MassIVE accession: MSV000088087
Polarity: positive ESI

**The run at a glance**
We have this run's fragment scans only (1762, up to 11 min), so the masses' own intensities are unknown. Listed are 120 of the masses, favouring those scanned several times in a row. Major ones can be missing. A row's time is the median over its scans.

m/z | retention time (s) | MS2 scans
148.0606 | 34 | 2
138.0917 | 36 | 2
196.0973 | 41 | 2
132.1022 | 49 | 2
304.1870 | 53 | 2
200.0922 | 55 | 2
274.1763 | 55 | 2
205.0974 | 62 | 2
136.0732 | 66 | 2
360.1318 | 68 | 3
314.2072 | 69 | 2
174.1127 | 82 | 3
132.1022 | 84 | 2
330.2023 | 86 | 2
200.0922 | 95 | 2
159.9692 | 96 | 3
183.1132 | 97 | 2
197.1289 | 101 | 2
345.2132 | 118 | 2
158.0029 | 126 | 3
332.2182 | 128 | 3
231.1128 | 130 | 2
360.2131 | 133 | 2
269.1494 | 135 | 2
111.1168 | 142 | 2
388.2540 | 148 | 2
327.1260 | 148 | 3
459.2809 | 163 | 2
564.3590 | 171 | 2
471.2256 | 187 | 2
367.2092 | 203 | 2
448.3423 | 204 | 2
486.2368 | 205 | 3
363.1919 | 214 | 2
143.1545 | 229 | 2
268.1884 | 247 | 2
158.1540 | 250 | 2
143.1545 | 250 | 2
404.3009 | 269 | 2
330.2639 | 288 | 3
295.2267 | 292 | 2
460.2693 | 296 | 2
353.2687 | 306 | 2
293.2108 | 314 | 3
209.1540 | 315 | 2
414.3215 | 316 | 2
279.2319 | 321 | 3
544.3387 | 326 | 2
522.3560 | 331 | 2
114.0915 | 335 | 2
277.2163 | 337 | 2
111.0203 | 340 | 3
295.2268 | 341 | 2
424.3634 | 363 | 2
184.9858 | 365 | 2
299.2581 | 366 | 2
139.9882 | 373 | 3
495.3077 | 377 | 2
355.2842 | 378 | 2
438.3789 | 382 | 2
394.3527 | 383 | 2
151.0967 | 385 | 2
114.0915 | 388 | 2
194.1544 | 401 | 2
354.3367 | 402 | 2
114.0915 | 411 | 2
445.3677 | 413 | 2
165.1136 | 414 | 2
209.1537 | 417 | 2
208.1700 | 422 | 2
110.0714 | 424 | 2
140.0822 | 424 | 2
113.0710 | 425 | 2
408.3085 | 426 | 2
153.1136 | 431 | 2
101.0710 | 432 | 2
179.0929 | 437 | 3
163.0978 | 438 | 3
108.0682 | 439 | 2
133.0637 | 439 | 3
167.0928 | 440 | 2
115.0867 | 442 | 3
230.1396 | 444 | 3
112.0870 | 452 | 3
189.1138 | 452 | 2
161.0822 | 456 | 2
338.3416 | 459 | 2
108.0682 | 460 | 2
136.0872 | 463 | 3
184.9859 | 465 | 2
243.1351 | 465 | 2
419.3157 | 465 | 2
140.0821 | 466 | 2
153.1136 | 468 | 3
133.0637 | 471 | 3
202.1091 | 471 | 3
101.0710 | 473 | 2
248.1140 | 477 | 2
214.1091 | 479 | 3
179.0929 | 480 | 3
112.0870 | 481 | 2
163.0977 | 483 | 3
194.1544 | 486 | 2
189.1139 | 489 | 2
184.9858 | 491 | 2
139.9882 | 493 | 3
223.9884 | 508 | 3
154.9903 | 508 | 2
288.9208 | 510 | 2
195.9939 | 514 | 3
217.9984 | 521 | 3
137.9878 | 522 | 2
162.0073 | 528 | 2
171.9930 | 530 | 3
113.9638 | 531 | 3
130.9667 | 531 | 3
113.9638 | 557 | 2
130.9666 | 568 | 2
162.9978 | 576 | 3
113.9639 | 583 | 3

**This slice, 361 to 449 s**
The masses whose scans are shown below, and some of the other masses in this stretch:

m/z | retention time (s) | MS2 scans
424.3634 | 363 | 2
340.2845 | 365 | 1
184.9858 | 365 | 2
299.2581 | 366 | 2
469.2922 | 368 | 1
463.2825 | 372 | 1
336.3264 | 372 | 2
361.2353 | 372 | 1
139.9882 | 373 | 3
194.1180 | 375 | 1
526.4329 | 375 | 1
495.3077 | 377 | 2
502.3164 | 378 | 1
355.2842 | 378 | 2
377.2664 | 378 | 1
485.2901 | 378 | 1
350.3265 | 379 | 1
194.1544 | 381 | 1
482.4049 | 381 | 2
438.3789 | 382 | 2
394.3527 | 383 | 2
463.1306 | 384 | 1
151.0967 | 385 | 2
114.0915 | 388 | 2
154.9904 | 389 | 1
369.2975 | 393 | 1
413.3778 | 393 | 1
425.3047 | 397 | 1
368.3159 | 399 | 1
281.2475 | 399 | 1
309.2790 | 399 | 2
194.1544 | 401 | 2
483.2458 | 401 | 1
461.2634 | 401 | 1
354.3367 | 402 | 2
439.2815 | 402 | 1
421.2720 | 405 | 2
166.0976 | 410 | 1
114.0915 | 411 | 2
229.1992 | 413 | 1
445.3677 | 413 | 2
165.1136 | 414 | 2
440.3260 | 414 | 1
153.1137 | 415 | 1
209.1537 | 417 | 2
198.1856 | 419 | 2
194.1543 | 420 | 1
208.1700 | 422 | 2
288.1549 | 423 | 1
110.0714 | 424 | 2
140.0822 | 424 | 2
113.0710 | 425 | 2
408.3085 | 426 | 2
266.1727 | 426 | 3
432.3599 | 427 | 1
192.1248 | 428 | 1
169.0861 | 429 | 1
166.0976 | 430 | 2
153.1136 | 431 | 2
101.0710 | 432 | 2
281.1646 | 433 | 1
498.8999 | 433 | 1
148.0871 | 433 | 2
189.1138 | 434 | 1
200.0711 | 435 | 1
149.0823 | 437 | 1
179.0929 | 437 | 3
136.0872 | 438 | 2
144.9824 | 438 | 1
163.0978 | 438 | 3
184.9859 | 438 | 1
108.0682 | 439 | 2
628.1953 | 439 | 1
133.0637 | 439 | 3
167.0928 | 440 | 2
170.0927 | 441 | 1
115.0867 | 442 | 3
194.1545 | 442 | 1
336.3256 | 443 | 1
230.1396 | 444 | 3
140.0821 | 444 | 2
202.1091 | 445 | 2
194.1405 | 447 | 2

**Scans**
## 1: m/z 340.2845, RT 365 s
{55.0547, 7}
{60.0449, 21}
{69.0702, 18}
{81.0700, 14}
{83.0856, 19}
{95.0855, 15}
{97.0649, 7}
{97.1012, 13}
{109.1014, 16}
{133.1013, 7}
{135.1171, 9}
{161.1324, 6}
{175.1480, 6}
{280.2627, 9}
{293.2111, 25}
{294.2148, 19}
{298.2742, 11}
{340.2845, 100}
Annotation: Ion formula C20H38NO3+; adduct and structure open.
Peaks: 55.0547 = C4H7+; 60.0449 = C2H6NO+; 69.0702 = C5H9+; 81.0700 = C6H9+; 83.0856 = C6H11+; 95.0855 = C7H11+; 97.0649 = C6H9O+; 97.1012 = C7H13+; 109.1014 = C8H13+; 133.1013 = C10H13+; 135.1171 = C10H15+; 161.1324 = C12H17+; 175.1480 = C13H19+; 298.2742 = C18H36NO2+ (C2H2O lost); 340.2845 = C20H38NO3+ precursor

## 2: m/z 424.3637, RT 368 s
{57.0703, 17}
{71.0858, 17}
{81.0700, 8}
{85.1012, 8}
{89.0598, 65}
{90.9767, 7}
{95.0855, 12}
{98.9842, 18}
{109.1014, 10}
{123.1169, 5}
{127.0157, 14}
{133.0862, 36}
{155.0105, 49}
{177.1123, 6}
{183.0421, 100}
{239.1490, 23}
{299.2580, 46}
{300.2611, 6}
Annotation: Ion formula C22H50NO6+; adduct and structure open. Much of the strong signal is not assigned to this ion.

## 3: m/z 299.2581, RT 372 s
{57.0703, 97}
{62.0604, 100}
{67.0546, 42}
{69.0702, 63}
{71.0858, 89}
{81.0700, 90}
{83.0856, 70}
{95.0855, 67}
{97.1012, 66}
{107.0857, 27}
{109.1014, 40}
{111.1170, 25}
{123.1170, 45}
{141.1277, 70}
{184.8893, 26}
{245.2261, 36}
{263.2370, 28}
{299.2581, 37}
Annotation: Likely formula C18H34O3 ([M+H]+, ion C18H35O3+).
Chance of each structure for C18H34O3 [M+H]+: 9-Oxooctadecanoic acid, CCCCCCCCCC(=O)CCCCCCCC(=O)O 0.46; 10-Oxooctadecanoic acid, CCCCCCCCC(=O)CCCCCCCCC(=O)O 0.05; FA 18:1+1O, CCCCCCCCC1OC1CCCCCCCC(=O)O 0.04; something else 0.45
Peaks: 57.0703 = C4H9+; 67.0546 = C5H7+; 69.0702 = C5H9+; 71.0858 = C5H11+; 81.0700 = C6H9+; 83.0856 = C6H11+; 95.0855 = C7H11+; 97.1012 = C7H13+; 107.0857 = C8H11+; 109.1014 = C8H13+; 111.1170 = C8H15+; 123.1170 = C9H15+; 141.1277 = C9H17O+; 245.2261 = C18H29+ (3 H2O lost); 263.2370 = C18H31O+ (2 H2O lost); 299.2581 = C18H35O3+ precursor

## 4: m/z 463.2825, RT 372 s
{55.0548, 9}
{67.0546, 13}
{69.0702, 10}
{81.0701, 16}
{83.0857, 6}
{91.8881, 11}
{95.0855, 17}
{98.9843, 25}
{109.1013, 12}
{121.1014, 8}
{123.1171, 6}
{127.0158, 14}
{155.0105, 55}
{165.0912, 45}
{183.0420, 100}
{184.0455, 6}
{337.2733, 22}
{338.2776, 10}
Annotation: [M+H]+ of C23H43O7P; a weak lead is CCCCCC=CCC=CCCCCCCCC(=O)OCC(O)COP(=O)(O)OCC or something close to it.
Peaks: 55.0548 = C4H7+; 67.0546 = C5H7+; 69.0702 = C5H9+; 81.0701 = C6H9+; 83.0857 = C6H11+; 95.0855 = C7H11+; 98.9843 = H4O4P+; 109.1013 = C8H13+; 121.1014 = C9H13+; 123.1171 = C9H15+; 127.0158 = C2H8O4P+; 155.0105 = C3H8O5P+; 165.0912 = C10H13O2+; 183.0420 = C5H12O5P+; 337.2733 = C21H37O3+

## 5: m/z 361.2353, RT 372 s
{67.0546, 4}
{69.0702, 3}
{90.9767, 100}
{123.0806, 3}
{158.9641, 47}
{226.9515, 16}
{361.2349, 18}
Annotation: Ion formula C20H34NaO4+; adduct and structure open. Another ion of the same compound would help confirm this. Much of the strong signal is not assigned to this ion.

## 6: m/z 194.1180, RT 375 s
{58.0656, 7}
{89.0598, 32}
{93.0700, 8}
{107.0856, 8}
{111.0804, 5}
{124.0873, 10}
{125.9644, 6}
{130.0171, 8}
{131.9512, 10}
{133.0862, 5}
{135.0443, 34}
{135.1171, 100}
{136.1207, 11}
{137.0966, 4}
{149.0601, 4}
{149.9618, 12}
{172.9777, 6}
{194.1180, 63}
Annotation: Ion formula probably C11H16NO2+.
Peaks: 58.0656 = C3H8N+; 93.0700 = C7H9+; 107.0856 = C8H11+ (C3H5NO2 lost); 111.0804 = C7H11O+ (C4H5NO lost); 135.0443 = C8H7O2+ (C3H9N lost); 135.1171 = C10H15+ (CHNO2 lost); 137.0966 = C9H13O+ (C2H3NO lost); 149.0601 = C9H9O2+ (C2H7N lost); 194.1180 = C11H16NO2+ precursor

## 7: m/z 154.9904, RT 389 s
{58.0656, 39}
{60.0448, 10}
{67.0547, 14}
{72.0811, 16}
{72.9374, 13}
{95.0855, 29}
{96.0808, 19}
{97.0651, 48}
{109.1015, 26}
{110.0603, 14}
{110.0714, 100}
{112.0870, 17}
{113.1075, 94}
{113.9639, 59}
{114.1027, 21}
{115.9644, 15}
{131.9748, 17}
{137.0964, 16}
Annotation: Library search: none. No formula scored well.

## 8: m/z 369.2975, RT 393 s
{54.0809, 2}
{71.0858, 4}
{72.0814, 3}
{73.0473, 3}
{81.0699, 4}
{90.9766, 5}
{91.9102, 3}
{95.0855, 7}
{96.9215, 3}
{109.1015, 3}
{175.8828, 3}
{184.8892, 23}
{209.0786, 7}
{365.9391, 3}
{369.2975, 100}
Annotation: Ion formula C20H42NaO4+; adduct and structure open. Another ion of the same compound would help confirm this.

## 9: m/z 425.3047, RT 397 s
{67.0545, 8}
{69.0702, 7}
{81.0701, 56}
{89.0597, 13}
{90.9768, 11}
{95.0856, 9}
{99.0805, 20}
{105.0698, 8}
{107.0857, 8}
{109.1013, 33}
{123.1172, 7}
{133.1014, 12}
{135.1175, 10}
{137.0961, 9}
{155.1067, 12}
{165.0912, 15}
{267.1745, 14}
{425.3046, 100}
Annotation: Likely formula C28H40O3 ([M+H]+, ion C28H41O3+).
Peaks: 67.0545 = C5H7+; 69.0702 = C5H9+; 81.0701 = C6H9+; 95.0856 = C7H11+; 99.0805 = C6H11O+; 105.0698 = C8H9+; 107.0857 = C8H11+; 109.1013 = C8H13+; 123.1172 = C9H15+; 133.1014 = C10H13+; 135.1175 = C10H15+; 137.0961 = C9H13O+; 155.1067 = C9H15O2+; 165.0912 = C10H13O2+; 267.1745 = C19H23O+; 425.3046 = C28H41O3+ precursor

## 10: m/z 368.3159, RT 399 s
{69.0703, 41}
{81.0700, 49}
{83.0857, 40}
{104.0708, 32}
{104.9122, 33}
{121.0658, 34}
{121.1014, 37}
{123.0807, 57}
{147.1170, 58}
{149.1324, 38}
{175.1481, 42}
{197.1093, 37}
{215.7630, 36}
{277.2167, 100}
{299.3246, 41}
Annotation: Ion formula C22H42NO3+; adduct and structure open. A better scan would help confirm this.
Chance of each structure for C22H41NO3 [M+H]+: 2-[methyl-[(Z)-octadec-9-enoyl]amino]propanoic acid, CCCCCCCCC=CCCCCCCCC(=O)N(C)C(C)C(=O)O 0.06; something else 0.94
Peaks: 69.0703 = C5H9+; 81.0700 = C6H9+; 83.0857 = C6H11+; 104.0708 = C4H10NO2+; 121.0658 = C8H9O+; 121.1014 = C9H13+; 123.0807 = C8H11O+; 147.1170 = C11H15+; 149.1324 = C11H17+; 175.1481 = C13H19+

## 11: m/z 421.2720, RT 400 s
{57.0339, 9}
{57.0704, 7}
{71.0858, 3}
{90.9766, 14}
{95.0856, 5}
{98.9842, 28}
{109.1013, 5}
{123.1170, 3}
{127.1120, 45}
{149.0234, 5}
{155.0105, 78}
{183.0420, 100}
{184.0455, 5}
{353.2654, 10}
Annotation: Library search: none. Formula candidates: C21H42O6P+, score 0.22. Small ions: 127.1120 C8H15O+, 57.0704 C4H9+, 57.0339 C3H5O+.

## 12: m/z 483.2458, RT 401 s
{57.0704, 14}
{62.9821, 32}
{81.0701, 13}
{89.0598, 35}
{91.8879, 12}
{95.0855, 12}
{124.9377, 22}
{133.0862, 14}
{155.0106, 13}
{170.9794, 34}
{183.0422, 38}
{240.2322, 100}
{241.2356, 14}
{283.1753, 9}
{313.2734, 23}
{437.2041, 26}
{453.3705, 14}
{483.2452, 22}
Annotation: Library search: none. No formula scored well. Losses from the precursor: C2H6O to 437.2041. Small ions: 133.0862 C6H13O3+, 95.0855 C7H11+, 89.0598 C4H9O2+, 81.0701 C6H9+, 57.0704 C4H9+. Often a marker: 89.0598 (polyethylene glycol unit); isomers are possible.

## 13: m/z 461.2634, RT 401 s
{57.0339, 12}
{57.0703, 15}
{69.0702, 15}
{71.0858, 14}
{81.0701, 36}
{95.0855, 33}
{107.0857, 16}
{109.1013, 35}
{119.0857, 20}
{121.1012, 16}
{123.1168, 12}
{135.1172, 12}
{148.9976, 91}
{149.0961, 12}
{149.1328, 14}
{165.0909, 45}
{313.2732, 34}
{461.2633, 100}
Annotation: [M+Na]+ of C21H43O7P; a weak lead is CCCCCCCCCCCCCCCC(=O)OCC(O)COP(=O)(O)OCC or something close to it.
Chance of each structure for C21H43O7P [M+Na]+: CCCCCCCCCCCCCCCC(=O)OCC(O)COP(=O)(O)OCC 0.38; CCCCCCCCCCCCCCCC(=O)OCC(O)COP(=O)(OC)OC 0.23; something else 0.39
Peaks: 57.0339 = C3H5O+; 57.0703 = C4H9+; 69.0702 = C5H9+; 71.0858 = C5H11+; 81.0701 = C6H9+; 95.0855 = C7H11+; 107.0857 = C8H11+; 109.1013 = C8H13+; 119.0857 = C9H11+; 121.1012 = C9H13+; 123.1168 = C9H15+; 135.1172 = C10H15+; 148.9976 = C2H7NaO4P+; 149.0961 = C10H13O+; 149.1328 = C11H17+; 165.0909 = C10H13O2+; 313.2732 = C19H37O3+; 461.2633 = C21H43NaO7P+ precursor

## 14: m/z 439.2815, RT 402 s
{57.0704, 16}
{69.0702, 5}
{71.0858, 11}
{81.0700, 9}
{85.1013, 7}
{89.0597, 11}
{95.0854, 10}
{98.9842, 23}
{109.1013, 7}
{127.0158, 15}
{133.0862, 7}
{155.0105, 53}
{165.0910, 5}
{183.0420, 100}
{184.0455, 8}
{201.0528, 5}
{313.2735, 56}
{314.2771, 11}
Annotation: Comes out with scan 13, and the two masses fit one molecule, C21H43O7P, as [M+Na]+ there and [M+H]+ here. [M+H]+ of C21H43O7P; a weak lead is CCCCCCCCCCCCCCCC(=O)OCC(O)COP(=O)(O)OCC or something close to it.
Peaks: 57.0704 = C4H9+; 69.0702 = C5H9+; 71.0858 = C5H11+; 81.0700 = C6H9+; 85.1013 = C6H13+; 89.0597 = C4H9O2+; 95.0854 = C7H11+; 98.9842 = H4O4P+; 109.1013 = C8H13+; 127.0158 = C2H8O4P+; 133.0862 = C6H13O3+; 155.0105 = C3H8O5P+; 165.0910 = C10H13O2+; 183.0420 = C5H12O5P+; 201.0528 = C5H14O6P+; 313.2735 = C19H37O3+

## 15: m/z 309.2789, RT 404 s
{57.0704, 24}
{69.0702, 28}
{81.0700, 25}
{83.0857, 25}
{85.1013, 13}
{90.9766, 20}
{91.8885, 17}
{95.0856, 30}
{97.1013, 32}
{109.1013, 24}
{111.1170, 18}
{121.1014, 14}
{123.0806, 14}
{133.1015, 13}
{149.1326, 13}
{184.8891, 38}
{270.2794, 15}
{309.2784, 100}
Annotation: Ion formula C20H37O2+; adduct and structure open.
Peaks: 57.0704 = C4H9+; 69.0702 = C5H9+; 81.0700 = C6H9+; 83.0857 = C6H11+; 85.1013 = C6H13+; 95.0856 = C7H11+; 97.1013 = C7H13+; 109.1013 = C8H13+; 111.1170 = C8H15+; 121.1014 = C9H13+; 123.0806 = C8H11O+; 133.1015 = C10H13+; 149.1326 = C11H17+; 309.2784 = C20H37O2+ precursor

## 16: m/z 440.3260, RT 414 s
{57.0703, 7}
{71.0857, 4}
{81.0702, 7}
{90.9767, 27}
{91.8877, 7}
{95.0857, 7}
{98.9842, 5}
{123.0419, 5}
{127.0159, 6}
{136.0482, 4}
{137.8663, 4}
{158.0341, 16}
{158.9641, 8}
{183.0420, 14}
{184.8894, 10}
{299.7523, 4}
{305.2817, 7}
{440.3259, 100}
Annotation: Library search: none. No formula scored well. Small ions: 95.0857 C7H11+, 81.0702 C6H9+, 71.0857 C5H11+, 57.0703 C4H9+.

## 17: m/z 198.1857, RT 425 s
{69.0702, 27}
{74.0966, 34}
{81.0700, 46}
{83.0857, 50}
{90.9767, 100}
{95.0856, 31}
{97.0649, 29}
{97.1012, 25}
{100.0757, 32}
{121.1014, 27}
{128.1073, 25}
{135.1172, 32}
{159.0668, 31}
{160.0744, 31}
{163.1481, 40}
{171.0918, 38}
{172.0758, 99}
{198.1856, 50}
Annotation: Likely formula C12H23NO ([M+H]+, ion C12H24NO+).
Peaks: 69.0702 = C5H9+; 74.0966 = C4H12N+; 81.0700 = C6H9+; 83.0857 = C6H11+; 95.0856 = C7H11+; 97.0649 = C6H9O+; 97.1012 = C7H13+; 100.0757 = C5H10NO+ (C7H14 lost); 121.1014 = C9H13+; 128.1073 = C7H14NO+ (C5H10 lost); 135.1172 = C10H15+; 163.1481 = C12H19+ (H2O + NH3 lost); 198.1856 = C12H24NO+ precursor

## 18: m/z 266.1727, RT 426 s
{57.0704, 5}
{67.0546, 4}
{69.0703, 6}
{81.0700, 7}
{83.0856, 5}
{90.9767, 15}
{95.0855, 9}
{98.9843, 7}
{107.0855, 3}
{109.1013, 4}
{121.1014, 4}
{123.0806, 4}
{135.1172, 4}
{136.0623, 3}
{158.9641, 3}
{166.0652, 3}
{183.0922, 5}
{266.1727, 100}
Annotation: Ion formula C13H25NNaO3+; adduct and structure open. Another ion of the same compound would help confirm this.
Peaks: 57.0704 = C4H9+; 67.0546 = C5H7+; 69.0703 = C5H9+; 81.0700 = C6H9+; 83.0856 = C6H11+; 95.0855 = C7H11+; 107.0855 = C8H11+; 109.1013 = C8H13+; 121.1014 = C9H13+; 123.0806 = C8H11O+; 135.1172 = C10H15+; 266.1727 = C13H25NNaO3+ precursor

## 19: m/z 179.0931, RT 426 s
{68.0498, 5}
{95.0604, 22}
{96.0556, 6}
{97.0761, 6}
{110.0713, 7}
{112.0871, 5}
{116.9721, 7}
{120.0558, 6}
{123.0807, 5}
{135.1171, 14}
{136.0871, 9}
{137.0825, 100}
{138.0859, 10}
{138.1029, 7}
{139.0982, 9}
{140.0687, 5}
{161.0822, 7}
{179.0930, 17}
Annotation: Likely formula C8H10N4O ([M+H]+, ion C8H11N4O+).
Peaks: 68.0498 = C4H6N+; 95.0604 = C5H7N2+ (C3H4N2O lost); 96.0556 = C4H6N3+ (C4H5NO lost); 97.0761 = C5H9N2+ (C3H2N2O lost); 110.0713 = C5H8N3+ (C3H3NO lost); 112.0871 = C5H10N3+ (C3HNO lost); 120.0558 = C6H6N3+ (C2H5NO lost); 136.0871 = C7H10N3+ (HNCO lost); 137.0825 = C6H9N4+ (C2H2O lost); 161.0822 = C8H9N4+ (H2O lost); 179.0930 = C8H11N4O+ precursor

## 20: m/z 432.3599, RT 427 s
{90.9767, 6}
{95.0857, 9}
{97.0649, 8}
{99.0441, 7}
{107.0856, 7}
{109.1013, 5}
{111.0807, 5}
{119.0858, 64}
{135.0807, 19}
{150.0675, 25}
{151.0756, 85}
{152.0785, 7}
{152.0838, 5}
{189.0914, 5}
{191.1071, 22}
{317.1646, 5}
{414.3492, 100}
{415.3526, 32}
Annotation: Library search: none. Formula candidates: C24H51NO3P+, score 0.17. Losses from the precursor: H2O to 414.3492. Small ions: 151.0756 C9H11O2+, 135.0807 C9H11O+, 119.0858 C9H11+, 111.0807 C7H11O+, 109.1013 C8H13+, 107.0856 C8H11+, 99.0441 C5H7O2+, 97.0649 C6H9O+, 95.0857 C7H11+.

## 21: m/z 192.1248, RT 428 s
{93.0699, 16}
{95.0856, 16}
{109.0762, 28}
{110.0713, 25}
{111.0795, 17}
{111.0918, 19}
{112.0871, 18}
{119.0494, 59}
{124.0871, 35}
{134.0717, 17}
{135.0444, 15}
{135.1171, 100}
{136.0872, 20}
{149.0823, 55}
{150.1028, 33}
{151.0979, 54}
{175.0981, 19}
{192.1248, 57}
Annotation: Ion formula probably C9H14N5+.
Peaks: 109.0762 = C6H9N2+ (C3H5N3 lost); 110.0713 = C5H8N3+ (C4H6N2 lost); 111.0918 = C6H11N2+ (C3H3N3 lost); 112.0871 = C5H10N3+ (C4H4N2 lost); 124.0871 = C6H10N3+ (C3H4N2 lost); 134.0717 = C7H8N3+ (C2H6N2 lost); 136.0872 = C7H10N3+ (C2H4N2 lost); 149.0823 = C7H9N4+ (C2H5N lost); 150.1028 = C8H12N3+ (CH2N2 lost); 151.0979 = C7H11N4+ (C2H3N lost); 175.0981 = C9H11N4+ (NH3 lost); 192.1248 = C9H14N5+ precursor

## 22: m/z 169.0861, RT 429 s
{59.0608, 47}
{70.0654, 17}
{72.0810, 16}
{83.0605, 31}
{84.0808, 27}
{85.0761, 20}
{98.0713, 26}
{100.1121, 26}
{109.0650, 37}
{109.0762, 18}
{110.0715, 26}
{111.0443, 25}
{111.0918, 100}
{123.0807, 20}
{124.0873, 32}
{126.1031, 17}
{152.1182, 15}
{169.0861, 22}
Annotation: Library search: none. No formula scored well. Losses from the precursor: CH2O2 to 123.0807, C2H4O2 to 109.0650. Small ions: 124.0873 C6H10N3+, 123.0807 C8H11O+, 111.0918 C6H11N2+, 111.0443 C6H7O2+, 110.0715 C5H8N3+, 109.0762 C6H9N2+, 109.0650 C7H9O+, 98.0713 C4H8N3+, 59.0608 C2H7N2+. Often a marker: 110.0715 (histidine immonium); isomers are possible.

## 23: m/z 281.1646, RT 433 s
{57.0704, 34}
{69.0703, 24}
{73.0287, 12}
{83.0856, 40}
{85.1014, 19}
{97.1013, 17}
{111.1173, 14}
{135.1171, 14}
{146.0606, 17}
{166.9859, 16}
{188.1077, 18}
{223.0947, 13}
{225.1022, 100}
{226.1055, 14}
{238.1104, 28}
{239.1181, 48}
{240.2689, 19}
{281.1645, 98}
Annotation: Ion formula probably C18H21N2O+. A better scan would help confirm this.
Peaks: 57.0704 = C4H9+; 69.0703 = C5H9+; 83.0856 = C6H11+; 85.1014 = C6H13+; 97.1013 = C7H13+; 111.1173 = C8H15+; 135.1171 = C10H15+; 146.0606 = C9H8NO+; 188.1077 = C12H14NO+ (C6H7N lost); 225.1022 = C14H13N2O+ (C4H8 lost); 238.1104 = C15H14N2O+•; 239.1181 = C15H15N2O+ (C3H6 lost); 281.1645 = C18H21N2O+ precursor

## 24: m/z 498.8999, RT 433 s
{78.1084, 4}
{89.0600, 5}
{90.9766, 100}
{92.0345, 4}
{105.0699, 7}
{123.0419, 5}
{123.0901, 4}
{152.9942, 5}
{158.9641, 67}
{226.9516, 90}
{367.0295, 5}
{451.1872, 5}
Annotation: Reads as salt cluster ion.

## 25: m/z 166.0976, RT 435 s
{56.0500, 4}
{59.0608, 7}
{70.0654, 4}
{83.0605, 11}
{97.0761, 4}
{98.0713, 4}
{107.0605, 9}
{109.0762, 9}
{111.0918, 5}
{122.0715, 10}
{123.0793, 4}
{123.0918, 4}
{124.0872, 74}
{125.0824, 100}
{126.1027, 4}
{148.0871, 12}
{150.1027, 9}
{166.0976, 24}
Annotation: Likely formula C8H11N3O ([M+H]+, ion C8H12N3O+).

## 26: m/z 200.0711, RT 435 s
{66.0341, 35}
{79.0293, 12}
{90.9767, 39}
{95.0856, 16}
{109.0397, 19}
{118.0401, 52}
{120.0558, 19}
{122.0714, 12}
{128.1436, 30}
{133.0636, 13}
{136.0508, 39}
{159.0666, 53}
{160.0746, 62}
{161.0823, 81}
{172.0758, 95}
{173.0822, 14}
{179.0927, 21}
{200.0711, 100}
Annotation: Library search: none. No formula scored well. Losses from the precursor: CO to 172.0758. Small ions: 159.0666 C8H7N4+, 122.0714 C6H8N3+, 120.0558 C6H6N3+, 79.0293 C4H3N2+, 66.0341 C4H4N+.

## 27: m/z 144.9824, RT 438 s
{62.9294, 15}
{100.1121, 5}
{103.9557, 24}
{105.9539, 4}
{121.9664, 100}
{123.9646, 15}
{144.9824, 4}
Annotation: Reads as inorganic or metal-containing ion.

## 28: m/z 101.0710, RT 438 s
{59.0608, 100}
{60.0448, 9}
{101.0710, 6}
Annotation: Likely formula C4H8N2O ([M+H]+, ion C4H9N2O+).
Chance of each structure for C4H8N2O [M+H]+: N-(1-aminoethenyl)acetamide, C=C(N)NC(C)=O 0.19; N-(methyliminomethyl)acetamide, CN=CNC(C)=O 0.07; something else 0.74
Peaks: 59.0608 = C2H7N2+ (C2H2O lost); 60.0448 = C2H6NO+ (C2H3N lost); 101.0710 = C4H9N2O+ precursor

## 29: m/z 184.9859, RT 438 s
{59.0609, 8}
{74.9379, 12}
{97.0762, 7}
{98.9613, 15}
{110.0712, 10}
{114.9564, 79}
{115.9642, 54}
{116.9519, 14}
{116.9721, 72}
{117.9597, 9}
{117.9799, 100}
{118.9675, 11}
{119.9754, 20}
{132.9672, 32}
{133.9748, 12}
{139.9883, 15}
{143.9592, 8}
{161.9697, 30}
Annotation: Reads as inorganic or metal-containing ion. A better scan would help confirm this.

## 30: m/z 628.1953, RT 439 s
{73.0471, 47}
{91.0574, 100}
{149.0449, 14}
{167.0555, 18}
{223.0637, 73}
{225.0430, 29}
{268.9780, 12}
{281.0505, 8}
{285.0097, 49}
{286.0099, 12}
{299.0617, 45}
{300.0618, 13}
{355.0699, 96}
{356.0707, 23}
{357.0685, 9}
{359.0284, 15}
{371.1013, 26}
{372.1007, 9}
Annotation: Reads as siloxane background ion.

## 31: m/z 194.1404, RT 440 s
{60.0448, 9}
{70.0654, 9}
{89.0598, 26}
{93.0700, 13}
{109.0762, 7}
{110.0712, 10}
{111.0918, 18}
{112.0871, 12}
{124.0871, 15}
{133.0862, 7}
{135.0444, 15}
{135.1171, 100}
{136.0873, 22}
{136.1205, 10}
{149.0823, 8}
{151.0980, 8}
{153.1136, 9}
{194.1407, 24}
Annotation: Ion formula C9H16N5+; adduct and structure open. Another ion of the same compound would help confirm this.

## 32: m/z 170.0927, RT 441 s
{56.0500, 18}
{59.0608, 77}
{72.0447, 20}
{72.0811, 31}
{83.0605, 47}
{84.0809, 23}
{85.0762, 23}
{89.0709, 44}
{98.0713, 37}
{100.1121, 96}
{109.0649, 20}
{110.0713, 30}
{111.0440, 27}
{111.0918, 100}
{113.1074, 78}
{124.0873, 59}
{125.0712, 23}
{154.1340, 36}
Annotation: Likely formula C7H11N3O2 ([M+H]+, ion C7H12N3O2+).
Chance of each structure: 1-Methyl-L-histidine, Cn1cnc(CC(N)C(=O)O)c1 as [M+H]+ 0.06; 3-methylhistidine, C[n+]1c[nH]cc1CC(N)C(=O)O as [M+H]+ 0.06; 2-(1H-imidazol-5-ylmethylamino)propanoic acid, CC(NCc1cnc[nH]1)C(=O)O as [M+H]+ 0.04; something else 0.84
Peaks: 56.0500 = C3H6N+; 59.0608 = C2H7N2+; 72.0447 = C3H6NO+ (C4H6N2O lost); 72.0811 = C4H10N+ (C3H2N2O2 lost); 83.0605 = C4H7N2+ (C3H5NO2 lost); 84.0809 = C5H10N+ (C2H2N2O2 lost); 85.0762 = C4H9N2+ (C3H3NO2 lost); 89.0709 = C3H9N2O+ (C4H3NO lost); 98.0713 = C4H8N3+ (C3H4O2 lost); 110.0713 = C5H8N3+ (C2H4O2 lost); 111.0440 = C6H7O2+ (CH5N3 lost); 111.0918 = C6H11N2+ (CHNO2 lost); 124.0873 = C6H10N3+ (CH2O2 lost); 125.0712 = C6H9N2O+ (CH3NO lost)

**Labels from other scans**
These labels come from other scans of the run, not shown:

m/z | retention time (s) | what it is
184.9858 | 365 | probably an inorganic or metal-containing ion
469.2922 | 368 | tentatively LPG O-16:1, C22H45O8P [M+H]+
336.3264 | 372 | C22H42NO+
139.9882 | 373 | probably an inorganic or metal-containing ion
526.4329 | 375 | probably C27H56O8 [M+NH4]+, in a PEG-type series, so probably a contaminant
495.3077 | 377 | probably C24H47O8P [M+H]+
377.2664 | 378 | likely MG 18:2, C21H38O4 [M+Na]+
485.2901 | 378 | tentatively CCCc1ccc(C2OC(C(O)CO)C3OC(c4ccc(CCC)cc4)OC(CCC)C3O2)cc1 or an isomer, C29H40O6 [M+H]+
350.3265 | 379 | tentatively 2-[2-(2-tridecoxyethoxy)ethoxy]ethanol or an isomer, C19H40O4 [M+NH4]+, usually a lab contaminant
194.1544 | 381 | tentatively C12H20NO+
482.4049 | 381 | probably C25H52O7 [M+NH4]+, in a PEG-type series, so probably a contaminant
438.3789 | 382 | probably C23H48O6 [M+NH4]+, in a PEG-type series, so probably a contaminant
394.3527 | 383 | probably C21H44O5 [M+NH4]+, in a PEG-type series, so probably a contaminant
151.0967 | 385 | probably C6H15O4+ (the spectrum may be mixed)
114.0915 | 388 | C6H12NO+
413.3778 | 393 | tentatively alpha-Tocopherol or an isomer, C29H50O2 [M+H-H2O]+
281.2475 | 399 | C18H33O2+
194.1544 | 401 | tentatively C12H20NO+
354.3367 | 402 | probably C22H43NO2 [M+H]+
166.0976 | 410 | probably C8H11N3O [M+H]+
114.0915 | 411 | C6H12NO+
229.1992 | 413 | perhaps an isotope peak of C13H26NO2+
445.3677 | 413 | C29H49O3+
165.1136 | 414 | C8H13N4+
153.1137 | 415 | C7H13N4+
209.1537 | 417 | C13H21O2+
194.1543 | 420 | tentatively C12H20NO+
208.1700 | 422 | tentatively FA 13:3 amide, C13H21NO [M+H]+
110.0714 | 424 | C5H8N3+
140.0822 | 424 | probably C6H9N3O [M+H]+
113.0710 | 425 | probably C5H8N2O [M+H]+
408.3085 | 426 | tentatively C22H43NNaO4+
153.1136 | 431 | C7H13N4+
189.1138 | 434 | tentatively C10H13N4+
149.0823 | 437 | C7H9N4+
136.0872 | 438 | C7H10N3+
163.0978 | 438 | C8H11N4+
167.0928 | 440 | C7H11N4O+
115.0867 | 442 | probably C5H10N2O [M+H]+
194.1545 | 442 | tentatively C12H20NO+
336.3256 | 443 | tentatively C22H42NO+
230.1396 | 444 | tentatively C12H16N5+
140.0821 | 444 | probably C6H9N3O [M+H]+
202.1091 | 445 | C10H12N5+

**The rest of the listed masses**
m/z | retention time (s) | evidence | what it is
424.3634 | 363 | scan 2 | probably C22H50NO6+ (the spectrum may be mixed), in a PEG-type series, so probably a contaminant
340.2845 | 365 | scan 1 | C20H38NO3+
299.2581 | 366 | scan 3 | probably C18H34O3 [M+H]+
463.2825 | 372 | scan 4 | tentatively CCCCCC=CCC=CCCCCCCCC(=O)OCC(O)COP(=O)(O)OCC or an isomer, C23H43O7P [M+H]+
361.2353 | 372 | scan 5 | probably C20H34NaO4+ (the spectrum may be mixed)
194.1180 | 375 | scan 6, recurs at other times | tentatively C11H16NO2+ (perhaps background, or a peak's tail)
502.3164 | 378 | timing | probably [M+NH4]+ of the molecule that gives 485.2901 (C29H40O6)
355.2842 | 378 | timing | probably [M+H]+ of the molecule that gives 377.2664 (likely MG 18:2)
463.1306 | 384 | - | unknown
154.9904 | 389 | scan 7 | unknown
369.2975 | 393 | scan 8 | probably C20H42NaO4+
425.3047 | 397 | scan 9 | probably C28H40O3 [M+H]+
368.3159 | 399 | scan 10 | probably C22H42NO3+
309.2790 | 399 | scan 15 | C20H37O2+
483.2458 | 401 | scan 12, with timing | probably [M+2Na-H]+ of the molecule that gives 439.2815 (tentatively CCCCCCCCCCCCCCCC(=O)OCC(O)COP(=O)(O)OCC or an isomer)
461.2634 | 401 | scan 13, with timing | probably [M+Na]+ of the molecule that gives 439.2815 (tentatively CCCCCCCCCCCCCCCC(=O)OCC(O)COP(=O)(O)OCC or an isomer)
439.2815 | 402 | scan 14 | tentatively CCCCCCCCCCCCCCCC(=O)OCC(O)COP(=O)(O)OCC or an isomer, C21H43O7P [M+H]+
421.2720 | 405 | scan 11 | unknown
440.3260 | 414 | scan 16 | unknown
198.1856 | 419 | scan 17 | probably C12H23NO [M+H]+
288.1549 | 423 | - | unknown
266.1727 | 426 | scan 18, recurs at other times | probably C13H25NNaO3+ (perhaps background, or a peak's tail)
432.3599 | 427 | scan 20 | unknown
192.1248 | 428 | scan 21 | tentatively C9H14N5+
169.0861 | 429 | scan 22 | unknown
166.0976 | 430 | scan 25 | probably C8H11N3O [M+H]+
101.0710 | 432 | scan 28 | probably C4H8N2O [M+H]+
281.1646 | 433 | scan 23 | tentatively C18H21N2O+
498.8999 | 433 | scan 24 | probably a salt cluster ion
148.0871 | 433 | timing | probably [M+H-H2O]+ of the molecule that gives 166.0976 (C8H11N3O)
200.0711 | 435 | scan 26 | unknown
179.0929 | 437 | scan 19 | probably C8H10N4O [M+H]+
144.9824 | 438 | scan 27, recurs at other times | probably an inorganic or metal-containing ion (perhaps background, or a peak's tail)
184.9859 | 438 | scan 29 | probably an inorganic or metal-containing ion
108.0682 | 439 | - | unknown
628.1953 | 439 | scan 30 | probably a siloxane background ion
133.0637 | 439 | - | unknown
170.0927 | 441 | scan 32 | probably C7H11N3O2 [M+H]+
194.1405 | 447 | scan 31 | probably C9H16N5+

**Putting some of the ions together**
- At 378 s, 2 masses probably come from one molecule, likely MG 18:2 (C21H38O4): 377.2664 [M+Na]+ and 355.2842 [M+H]+.
- At 378 s, 2 masses probably come from one molecule, tentatively CCCc1ccc(C2OC(C(O)CO)C3OC(c4ccc(CCC)cc4)OC(CCC)C3O2)cc1 or an isomer (C29H40O6): 485.2901 [M+H]+ and 502.3164 [M+NH4]+.
- At 402 s, 3 masses probably come from one molecule, tentatively CCCCCCCCCCCCCCCC(=O)OCC(O)COP(=O)(O)OCC or an isomer (C21H43O7P): 439.2815 [M+H]+, 461.2634 [M+Na]+ and 483.2458 [M+2Na-H]+.
- At 430 s, 2 masses probably come from one molecule, C8H11N3O: 166.0976 [M+H]+ and 148.0871 [M+H-H2O]+.